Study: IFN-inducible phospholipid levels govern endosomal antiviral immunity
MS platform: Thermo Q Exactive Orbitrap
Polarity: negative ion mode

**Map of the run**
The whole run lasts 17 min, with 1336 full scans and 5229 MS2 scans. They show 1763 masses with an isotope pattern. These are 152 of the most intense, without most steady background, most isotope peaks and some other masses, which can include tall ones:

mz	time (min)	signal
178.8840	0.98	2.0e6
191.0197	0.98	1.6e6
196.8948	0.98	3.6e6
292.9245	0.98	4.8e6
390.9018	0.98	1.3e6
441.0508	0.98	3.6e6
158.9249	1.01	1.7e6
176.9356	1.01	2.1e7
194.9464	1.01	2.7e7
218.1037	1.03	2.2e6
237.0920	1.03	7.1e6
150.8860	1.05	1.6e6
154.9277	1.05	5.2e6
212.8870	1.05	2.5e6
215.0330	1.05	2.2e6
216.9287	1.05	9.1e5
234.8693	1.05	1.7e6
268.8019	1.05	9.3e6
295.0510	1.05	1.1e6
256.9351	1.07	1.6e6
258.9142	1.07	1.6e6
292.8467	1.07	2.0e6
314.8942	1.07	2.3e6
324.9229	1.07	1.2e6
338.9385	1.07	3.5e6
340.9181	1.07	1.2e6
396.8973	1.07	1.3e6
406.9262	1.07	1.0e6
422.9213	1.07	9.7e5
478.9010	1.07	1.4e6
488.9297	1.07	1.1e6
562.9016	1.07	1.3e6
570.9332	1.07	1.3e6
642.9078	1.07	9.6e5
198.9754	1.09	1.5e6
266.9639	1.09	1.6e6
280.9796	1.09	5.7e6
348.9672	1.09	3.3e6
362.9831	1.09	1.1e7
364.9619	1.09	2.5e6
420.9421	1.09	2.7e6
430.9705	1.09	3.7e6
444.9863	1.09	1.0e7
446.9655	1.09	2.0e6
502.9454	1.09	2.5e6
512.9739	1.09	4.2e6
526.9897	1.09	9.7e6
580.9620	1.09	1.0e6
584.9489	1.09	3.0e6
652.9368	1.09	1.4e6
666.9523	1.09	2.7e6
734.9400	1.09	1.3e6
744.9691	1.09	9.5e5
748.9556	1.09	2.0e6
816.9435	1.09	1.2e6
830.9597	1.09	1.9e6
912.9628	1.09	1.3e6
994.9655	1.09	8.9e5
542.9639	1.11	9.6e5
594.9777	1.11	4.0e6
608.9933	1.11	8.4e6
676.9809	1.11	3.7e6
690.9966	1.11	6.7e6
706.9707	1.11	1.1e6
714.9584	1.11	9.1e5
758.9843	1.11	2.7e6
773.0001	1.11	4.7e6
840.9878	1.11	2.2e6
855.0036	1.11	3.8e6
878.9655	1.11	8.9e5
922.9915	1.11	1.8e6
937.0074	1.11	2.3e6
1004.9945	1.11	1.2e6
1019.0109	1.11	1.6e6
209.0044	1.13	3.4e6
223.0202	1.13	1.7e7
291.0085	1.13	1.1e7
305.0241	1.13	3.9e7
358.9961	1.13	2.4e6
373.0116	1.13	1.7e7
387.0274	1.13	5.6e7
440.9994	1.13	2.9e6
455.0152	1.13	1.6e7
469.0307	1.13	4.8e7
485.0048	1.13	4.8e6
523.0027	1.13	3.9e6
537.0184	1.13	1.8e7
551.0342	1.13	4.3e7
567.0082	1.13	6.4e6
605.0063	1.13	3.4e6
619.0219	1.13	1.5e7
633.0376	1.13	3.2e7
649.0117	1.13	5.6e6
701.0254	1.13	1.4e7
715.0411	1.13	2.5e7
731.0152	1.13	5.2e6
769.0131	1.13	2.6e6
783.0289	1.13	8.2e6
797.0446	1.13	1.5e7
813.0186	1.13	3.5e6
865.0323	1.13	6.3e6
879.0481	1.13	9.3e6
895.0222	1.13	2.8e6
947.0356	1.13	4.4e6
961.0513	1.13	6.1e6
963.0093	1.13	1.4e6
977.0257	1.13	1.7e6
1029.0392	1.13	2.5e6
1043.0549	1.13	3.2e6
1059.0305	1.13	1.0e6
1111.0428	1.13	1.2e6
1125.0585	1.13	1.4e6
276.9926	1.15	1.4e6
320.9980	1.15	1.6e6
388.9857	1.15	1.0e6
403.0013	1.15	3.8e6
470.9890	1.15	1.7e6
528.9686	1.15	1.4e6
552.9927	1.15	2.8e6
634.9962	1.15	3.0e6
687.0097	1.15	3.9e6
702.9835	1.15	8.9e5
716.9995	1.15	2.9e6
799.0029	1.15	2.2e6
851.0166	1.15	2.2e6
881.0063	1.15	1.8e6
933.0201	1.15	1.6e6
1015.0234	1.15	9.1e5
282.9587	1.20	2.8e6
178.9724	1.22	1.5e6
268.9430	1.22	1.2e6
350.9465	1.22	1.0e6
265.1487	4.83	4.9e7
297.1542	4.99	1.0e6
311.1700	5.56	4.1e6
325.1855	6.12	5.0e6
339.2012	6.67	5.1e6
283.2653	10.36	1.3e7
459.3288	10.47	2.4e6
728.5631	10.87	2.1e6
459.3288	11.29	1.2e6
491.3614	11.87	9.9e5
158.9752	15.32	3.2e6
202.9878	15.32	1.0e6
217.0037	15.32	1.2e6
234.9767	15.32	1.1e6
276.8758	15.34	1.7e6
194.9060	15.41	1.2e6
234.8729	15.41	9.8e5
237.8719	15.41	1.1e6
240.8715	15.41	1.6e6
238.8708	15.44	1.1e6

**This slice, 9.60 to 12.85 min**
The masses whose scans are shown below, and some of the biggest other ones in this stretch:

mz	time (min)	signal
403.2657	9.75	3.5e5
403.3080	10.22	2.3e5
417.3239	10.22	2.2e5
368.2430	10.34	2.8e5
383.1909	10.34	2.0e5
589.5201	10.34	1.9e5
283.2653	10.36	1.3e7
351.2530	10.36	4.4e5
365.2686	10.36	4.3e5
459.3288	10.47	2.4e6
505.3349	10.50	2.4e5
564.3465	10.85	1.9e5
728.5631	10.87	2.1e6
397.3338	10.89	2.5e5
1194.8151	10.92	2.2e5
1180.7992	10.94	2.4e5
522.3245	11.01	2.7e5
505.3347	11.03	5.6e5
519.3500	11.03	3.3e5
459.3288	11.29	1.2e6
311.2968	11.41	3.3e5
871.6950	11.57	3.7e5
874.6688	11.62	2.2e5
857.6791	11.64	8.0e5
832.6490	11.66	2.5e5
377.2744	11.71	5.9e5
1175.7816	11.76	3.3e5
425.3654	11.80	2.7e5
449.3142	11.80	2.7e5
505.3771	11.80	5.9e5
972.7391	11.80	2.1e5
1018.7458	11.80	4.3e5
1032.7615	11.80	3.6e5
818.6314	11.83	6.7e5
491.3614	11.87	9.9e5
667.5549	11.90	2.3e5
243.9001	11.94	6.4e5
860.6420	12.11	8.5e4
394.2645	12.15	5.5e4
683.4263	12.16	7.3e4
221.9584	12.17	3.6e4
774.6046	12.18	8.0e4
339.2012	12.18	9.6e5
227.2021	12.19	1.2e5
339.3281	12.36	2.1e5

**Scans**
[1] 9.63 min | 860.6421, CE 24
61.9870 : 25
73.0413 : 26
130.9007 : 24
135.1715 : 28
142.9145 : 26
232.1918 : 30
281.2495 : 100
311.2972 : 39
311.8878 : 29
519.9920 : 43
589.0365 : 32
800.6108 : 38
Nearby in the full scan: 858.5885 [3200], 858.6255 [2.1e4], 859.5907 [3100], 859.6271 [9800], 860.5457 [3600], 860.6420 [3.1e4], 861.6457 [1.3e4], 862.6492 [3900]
Level 3: PC 18:1_20:0 | C46H90NO8P | [M+HCOO]-. Double-bond positions are not determined.
Annotated peaks: 232.1918 C12H26NO3-; 281.2495 C18H33O2-; 311.2972 C20H39O2-

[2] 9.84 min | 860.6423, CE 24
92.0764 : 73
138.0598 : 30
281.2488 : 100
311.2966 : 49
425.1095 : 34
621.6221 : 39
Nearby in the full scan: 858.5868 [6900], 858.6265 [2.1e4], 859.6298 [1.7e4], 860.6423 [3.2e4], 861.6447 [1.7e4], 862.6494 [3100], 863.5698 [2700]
Likely the lipid PC 38:1 (C46H90NO8P, [M+HCOO]-). (p = 0.75).
Annotated peaks: 281.2488 C18H33O2-; 311.2966 C20H39O2-; 621.6221 C41H81O3-

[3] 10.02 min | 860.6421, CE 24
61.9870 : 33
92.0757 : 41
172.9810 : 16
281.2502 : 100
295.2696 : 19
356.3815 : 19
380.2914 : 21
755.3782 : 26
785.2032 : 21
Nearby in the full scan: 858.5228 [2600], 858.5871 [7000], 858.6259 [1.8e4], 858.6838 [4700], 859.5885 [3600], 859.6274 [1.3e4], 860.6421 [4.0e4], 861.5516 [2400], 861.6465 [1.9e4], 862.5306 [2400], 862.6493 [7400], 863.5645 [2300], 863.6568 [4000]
Tentative composition C47H91NO10P-. (p = 0.56).
Annotated peaks: 281.2502 C18H33O2-; 380.2914 C19H43NO4P-

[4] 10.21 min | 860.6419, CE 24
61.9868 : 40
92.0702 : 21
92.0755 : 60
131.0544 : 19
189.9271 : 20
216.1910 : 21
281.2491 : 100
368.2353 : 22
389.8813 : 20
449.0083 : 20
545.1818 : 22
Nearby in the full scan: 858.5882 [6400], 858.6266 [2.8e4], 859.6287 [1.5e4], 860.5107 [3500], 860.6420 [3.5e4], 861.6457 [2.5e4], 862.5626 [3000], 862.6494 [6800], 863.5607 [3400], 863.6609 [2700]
Tentative composition C47H91NO10P-. (p = 0.69).
Annotated peaks: 281.2491 C18H33O2-; 368.2353 C20H35NO3P-

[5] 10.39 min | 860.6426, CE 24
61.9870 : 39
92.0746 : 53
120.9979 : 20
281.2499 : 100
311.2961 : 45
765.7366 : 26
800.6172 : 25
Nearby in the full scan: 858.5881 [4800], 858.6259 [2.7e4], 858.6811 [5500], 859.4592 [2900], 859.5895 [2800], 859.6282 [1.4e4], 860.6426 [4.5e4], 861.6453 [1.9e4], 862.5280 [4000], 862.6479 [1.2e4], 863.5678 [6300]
Level 3: PC 18:1_20:0 | C46H90NO8P | [M+HCOO]-. Double-bond positions are not determined.
Annotated peaks: 281.2499 C18H33O2-; 311.2961 C20H39O2-; 800.6172 C45H87NO8P- loss of C2H4O2

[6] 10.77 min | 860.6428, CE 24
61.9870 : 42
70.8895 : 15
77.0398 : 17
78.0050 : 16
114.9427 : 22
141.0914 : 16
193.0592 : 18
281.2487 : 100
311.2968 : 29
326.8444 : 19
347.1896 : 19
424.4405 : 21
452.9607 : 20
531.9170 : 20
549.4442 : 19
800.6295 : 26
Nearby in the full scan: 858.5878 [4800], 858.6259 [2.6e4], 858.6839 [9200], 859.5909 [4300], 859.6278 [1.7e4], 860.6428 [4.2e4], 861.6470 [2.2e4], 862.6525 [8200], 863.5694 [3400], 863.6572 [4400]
[M+HCOO]- of PC 18:1_20:0, C46H90NO8P (rule-based lipid annotation).
Annotated peaks: 77.0398 C6H5-; 141.0914 C8H13O2-; 281.2487 C18H33O2-; 311.2968 C20H39O2-; 549.4442 C34H62O3P-

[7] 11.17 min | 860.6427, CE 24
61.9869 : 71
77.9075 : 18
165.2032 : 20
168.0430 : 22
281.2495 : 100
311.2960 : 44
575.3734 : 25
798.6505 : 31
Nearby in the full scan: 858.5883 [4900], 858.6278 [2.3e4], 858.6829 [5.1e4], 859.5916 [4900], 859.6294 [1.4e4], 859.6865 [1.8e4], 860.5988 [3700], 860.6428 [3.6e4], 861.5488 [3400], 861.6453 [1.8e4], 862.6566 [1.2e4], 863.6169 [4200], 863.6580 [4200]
Tentative composition C47H91NO10P-. (p = 0.69).
Annotated peaks: 168.0430 C4H11NO4P-; 281.2495 C18H33O2-; 311.2960 C20H39O2-; 575.3734 C30H56O8P-

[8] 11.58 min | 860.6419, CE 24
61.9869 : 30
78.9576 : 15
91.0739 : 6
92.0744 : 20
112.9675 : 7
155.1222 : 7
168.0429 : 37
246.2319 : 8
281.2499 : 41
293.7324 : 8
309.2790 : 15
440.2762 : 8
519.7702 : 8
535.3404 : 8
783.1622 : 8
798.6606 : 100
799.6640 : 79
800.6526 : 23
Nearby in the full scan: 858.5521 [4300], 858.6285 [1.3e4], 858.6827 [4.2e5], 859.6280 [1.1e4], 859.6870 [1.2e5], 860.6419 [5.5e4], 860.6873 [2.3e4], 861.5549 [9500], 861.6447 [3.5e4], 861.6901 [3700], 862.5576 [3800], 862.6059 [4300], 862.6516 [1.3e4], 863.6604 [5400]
The ion is C47H91NO10P-.

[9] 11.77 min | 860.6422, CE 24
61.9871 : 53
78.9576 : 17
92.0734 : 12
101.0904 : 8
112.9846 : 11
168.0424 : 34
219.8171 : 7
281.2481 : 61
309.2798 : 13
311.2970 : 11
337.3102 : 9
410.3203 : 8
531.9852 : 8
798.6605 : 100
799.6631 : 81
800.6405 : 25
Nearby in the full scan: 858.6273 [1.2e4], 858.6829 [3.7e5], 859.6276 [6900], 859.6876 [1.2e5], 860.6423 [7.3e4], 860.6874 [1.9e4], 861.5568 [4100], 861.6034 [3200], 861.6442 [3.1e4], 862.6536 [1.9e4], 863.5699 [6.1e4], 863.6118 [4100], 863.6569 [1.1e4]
The ion is C47H91NO10P-.

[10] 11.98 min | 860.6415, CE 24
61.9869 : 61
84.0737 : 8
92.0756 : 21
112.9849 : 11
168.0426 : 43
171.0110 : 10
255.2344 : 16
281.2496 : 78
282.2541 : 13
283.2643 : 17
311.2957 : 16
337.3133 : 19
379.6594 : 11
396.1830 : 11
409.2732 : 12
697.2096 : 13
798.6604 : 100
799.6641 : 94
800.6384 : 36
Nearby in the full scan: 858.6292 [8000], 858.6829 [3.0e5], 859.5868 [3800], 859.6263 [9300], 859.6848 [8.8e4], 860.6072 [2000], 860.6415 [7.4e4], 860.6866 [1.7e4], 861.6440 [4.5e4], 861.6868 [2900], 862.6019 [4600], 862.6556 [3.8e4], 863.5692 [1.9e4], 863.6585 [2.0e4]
The ion is C47H91NO10P-.

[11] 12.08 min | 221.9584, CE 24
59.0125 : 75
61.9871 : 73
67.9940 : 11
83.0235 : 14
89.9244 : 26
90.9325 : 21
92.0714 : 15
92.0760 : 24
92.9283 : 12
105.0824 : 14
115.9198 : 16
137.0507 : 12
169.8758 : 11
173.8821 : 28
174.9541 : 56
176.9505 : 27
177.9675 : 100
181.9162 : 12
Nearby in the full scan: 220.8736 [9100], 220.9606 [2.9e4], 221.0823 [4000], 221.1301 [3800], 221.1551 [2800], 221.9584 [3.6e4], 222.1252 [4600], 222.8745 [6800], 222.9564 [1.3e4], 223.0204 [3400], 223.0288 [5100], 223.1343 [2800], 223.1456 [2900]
Likely inorganic or metal-containing ion. (p = 0.80)

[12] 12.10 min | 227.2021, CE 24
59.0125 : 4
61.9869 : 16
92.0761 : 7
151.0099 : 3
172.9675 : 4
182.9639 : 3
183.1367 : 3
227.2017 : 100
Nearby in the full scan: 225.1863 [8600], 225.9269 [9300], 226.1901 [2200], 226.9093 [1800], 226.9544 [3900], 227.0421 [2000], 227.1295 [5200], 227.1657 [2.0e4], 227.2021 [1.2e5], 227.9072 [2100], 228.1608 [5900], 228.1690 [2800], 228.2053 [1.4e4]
Tentative composition C14H27O2-. Possibly formed in the source.

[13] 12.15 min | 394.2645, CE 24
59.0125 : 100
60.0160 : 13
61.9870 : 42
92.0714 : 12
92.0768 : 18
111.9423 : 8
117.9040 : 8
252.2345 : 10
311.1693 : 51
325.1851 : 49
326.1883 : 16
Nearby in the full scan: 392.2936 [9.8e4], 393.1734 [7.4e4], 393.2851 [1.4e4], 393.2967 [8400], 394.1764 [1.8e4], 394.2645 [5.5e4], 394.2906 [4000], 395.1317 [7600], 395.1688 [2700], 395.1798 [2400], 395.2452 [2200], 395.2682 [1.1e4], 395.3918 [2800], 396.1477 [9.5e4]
Formula candidates: C19H40NO5S- 0.21. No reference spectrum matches.

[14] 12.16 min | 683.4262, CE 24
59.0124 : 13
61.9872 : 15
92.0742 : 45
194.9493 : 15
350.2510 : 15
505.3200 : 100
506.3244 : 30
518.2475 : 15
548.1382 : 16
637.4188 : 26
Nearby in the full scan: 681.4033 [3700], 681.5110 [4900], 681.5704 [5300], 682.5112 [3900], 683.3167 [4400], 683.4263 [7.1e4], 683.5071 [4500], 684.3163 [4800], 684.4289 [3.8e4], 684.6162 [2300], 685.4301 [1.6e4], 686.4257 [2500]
Neutral losses: CH2O2 to 637.4188. No confident formula. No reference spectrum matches.

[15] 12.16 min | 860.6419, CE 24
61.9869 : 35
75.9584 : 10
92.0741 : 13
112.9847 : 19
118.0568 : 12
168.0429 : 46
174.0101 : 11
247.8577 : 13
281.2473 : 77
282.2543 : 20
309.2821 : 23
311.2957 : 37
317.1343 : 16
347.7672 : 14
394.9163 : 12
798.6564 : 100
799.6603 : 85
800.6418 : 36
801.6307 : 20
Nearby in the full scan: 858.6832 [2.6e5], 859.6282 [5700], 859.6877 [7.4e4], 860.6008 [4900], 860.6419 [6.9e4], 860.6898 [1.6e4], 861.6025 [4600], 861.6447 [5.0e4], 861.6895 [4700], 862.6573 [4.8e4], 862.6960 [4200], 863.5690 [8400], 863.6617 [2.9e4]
The ion is C47H91NO10P-.

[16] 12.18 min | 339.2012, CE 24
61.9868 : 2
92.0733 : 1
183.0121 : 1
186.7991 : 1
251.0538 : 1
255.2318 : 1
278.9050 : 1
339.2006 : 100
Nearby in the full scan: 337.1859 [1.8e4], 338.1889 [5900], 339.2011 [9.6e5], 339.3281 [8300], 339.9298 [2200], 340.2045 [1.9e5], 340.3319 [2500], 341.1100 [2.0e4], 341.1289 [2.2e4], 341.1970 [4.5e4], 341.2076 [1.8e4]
Tentative composition C19H31O3S-.

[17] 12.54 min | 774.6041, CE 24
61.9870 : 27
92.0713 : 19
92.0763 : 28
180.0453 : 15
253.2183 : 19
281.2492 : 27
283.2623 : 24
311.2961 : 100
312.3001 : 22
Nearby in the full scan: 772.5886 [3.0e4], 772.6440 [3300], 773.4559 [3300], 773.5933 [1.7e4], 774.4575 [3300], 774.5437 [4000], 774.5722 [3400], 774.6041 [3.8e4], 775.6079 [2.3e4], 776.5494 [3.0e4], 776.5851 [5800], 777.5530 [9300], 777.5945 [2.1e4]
Tentative composition C43H85NO8P-. A better scan would help confirm this. (p = 0.75).
Annotated peaks: 92.0713 C3H10NO2-; 253.2183 C16H29O2-; 281.2492 C18H33O2-; 283.2623 C18H35O2-; 311.2961 C20H39O2-

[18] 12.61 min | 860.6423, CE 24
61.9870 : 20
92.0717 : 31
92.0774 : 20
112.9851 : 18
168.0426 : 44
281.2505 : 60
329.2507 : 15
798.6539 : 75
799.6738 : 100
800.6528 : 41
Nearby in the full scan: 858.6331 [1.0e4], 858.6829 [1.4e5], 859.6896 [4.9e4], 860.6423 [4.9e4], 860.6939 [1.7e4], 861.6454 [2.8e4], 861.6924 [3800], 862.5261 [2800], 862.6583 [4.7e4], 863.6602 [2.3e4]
The ion is C47H91NO10P-. (p = 0.95).
Annotated peaks: 92.0717 C3H10NO2-; 168.0426 C4H11NO4P-; 281.2505 C18H33O2-; 329.2507 C22H33O2-

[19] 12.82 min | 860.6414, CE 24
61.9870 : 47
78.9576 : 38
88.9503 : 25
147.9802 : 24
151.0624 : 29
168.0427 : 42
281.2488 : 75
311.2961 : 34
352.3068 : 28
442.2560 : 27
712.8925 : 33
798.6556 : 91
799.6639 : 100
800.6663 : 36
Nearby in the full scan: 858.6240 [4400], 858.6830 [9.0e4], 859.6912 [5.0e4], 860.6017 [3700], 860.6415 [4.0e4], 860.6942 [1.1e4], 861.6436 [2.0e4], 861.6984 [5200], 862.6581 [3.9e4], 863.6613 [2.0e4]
The ion is C47H91NO10P-.

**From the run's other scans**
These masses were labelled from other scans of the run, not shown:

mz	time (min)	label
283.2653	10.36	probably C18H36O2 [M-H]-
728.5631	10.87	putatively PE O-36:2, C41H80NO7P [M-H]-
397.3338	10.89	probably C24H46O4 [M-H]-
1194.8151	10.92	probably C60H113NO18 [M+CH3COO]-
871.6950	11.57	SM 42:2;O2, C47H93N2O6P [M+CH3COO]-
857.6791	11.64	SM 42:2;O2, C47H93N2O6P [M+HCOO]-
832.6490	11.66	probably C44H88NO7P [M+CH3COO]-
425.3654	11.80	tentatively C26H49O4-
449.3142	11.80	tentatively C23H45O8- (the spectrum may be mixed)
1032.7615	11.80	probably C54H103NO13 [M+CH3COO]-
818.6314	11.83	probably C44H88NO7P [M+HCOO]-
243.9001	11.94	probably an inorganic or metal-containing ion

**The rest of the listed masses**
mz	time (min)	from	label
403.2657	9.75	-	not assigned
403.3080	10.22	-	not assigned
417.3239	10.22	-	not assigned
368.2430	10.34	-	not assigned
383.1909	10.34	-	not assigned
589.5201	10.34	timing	probably [2M+Na-2H]- of the molecule that gives 283.2653 (C18H36O2)
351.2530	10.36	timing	probably [M-H+HCOONa]- of the molecule that gives 283.2653 (C18H36O2)
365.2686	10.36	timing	probably [M-H+CH3COONa]- of the molecule that gives 283.2653 (C18H36O2)
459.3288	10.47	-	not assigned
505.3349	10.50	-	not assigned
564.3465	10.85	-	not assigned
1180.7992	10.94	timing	probably [M+HCOO]- of the molecule that gives 1194.8151 (C60H113NO18)
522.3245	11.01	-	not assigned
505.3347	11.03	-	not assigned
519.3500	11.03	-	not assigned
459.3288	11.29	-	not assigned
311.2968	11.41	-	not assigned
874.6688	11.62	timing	probably [M+NO3]- of the molecule that gives 857.6791 (SM 42:2;O2)
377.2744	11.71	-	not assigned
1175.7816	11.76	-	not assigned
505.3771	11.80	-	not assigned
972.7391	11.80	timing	probably [M-H]- of the molecule that gives 1032.7615 (C54H103NO13)
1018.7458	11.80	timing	probably [M+HCOO]- of the molecule that gives 1032.7615 (C54H103NO13)
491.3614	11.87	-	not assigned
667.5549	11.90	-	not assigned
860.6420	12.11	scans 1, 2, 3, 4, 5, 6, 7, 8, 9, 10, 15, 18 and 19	PC 18:1_20:0, C46H90NO8P [M+HCOO]-
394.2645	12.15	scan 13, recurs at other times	not assigned (perhaps background, or a peak's tail)
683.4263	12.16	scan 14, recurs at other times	not assigned (perhaps background, or a peak's tail)
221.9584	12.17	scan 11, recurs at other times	probably an inorganic or metal-containing ion (perhaps background, or a peak's tail)
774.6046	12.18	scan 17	tentatively C43H85NO8P-
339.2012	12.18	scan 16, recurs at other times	tentatively C19H31O3S- (perhaps background, or a peak's tail)
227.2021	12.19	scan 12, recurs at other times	tentatively C14H27O2- (perhaps background, or a peak's tail)
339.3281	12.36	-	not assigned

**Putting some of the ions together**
- At 10.36 min, 4 masses probably come from one molecule, C18H36O2: 283.2653 [M-H]-, 351.2530 [M-H+HCOONa]-, 365.2686 [M-H+CH3COONa]- and 589.5201 [2M+Na-2H]-.
- At 10.92 min, 2 masses probably come from one molecule, C60H113NO18: 1194.8151 [M+CH3COO]- and 1180.7992 [M+HCOO]-.
- At 11.64 min, 2 masses probably come from one molecule, SM 42:2;O2 (C47H93N2O6P): 857.6791 [M+HCOO]- and 874.6688 [M+NO3]-.
- At 11.80 min, 3 masses probably come from one molecule, C54H103NO13: 1032.7615 [M+CH3COO]-, 972.7391 [M-H]- and 1018.7458 [M+HCOO]-.